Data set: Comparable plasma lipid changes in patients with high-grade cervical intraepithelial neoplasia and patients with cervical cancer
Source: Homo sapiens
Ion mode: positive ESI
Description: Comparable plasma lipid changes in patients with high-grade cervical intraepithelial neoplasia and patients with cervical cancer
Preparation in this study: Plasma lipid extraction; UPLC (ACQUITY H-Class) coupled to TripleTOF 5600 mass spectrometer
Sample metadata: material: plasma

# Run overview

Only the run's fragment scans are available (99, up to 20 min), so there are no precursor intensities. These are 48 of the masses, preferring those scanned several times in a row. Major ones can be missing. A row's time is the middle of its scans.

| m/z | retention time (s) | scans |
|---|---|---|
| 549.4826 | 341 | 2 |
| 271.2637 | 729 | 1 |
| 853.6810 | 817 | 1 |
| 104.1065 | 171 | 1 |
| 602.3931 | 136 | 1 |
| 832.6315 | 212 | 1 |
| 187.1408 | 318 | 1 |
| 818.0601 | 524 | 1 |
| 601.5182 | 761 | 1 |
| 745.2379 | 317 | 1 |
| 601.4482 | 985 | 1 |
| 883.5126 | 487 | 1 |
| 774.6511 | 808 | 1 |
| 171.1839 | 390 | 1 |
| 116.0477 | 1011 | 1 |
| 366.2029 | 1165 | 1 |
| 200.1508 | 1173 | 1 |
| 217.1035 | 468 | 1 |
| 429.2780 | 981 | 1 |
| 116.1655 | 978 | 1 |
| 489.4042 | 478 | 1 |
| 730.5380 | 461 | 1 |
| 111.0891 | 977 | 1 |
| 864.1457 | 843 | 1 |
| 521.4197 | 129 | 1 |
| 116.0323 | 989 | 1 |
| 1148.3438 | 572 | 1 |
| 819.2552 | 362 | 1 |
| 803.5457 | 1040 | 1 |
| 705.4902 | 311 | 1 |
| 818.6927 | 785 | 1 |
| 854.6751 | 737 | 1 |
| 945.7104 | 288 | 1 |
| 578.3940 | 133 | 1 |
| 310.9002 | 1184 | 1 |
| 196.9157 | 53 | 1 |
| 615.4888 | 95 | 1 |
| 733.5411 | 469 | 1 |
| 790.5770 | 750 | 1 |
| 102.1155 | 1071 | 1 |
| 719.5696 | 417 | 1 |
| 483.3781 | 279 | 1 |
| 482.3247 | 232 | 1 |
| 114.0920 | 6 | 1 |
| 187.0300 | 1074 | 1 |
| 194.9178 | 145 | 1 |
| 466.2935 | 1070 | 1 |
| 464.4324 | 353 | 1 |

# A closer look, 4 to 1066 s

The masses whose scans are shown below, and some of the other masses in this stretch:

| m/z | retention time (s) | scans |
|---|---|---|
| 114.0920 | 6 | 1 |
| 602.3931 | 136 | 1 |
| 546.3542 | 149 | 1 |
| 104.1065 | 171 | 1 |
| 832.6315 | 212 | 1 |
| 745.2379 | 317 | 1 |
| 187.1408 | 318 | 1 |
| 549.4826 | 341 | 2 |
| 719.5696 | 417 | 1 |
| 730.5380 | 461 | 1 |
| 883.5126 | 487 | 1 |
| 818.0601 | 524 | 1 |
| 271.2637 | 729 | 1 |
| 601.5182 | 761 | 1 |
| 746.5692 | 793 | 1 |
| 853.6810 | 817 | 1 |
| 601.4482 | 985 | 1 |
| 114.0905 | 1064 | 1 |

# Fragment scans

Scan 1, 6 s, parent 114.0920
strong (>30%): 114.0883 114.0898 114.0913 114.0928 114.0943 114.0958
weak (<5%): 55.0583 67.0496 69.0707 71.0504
Likely formula C6H11NO ([M+H]+, ion C6H12NO+).

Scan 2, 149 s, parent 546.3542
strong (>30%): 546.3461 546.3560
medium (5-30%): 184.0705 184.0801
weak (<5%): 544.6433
Ion formula C28H53NO7P+; adduct and structure open.

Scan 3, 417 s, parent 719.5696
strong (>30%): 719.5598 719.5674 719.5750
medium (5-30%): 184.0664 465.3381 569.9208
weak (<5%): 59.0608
Best ion formula, uncertain: C39H80N2O7P+. This scan alone may not settle the call. (p = 0.72).
Assigned peaks:
- 719.5750 precursor
- 719.5674 precursor
- 465.3381 C24H50O6P+
- 59.0608 C2H7N2+

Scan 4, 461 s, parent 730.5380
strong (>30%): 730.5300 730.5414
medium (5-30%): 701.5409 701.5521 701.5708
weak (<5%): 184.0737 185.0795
Best ion formula, uncertain: C40H77NO8P+.

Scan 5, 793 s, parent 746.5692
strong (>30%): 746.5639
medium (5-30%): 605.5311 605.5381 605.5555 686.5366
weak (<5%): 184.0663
Best ion formula, uncertain: C41H81NO8P+. (p = 0.63).
Assigned peaks:
- 746.5639 precursor
- 605.5555 C39H73O4+

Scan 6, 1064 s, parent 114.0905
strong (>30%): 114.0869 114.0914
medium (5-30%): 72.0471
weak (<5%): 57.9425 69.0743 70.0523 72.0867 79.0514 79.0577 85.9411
Likely formula C6H11NO ([M+H]+, ion C6H12NO+).

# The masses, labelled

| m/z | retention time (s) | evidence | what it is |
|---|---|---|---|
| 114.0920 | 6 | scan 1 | probably C6H11NO [M+H]+ |
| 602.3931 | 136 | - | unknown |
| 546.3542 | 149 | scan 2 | probably C28H53NO7P+ |
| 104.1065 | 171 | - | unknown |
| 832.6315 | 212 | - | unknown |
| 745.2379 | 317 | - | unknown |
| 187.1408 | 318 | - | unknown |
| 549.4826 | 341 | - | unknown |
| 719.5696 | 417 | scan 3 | tentatively C39H80N2O7P+ |
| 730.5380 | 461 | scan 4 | tentatively C40H77NO8P+ |
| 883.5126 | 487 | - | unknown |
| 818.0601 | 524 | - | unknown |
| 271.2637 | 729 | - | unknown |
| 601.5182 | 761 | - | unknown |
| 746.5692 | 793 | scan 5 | tentatively C41H81NO8P+ |
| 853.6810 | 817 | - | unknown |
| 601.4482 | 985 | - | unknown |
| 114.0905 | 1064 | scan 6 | probably C6H11NO [M+H]+ |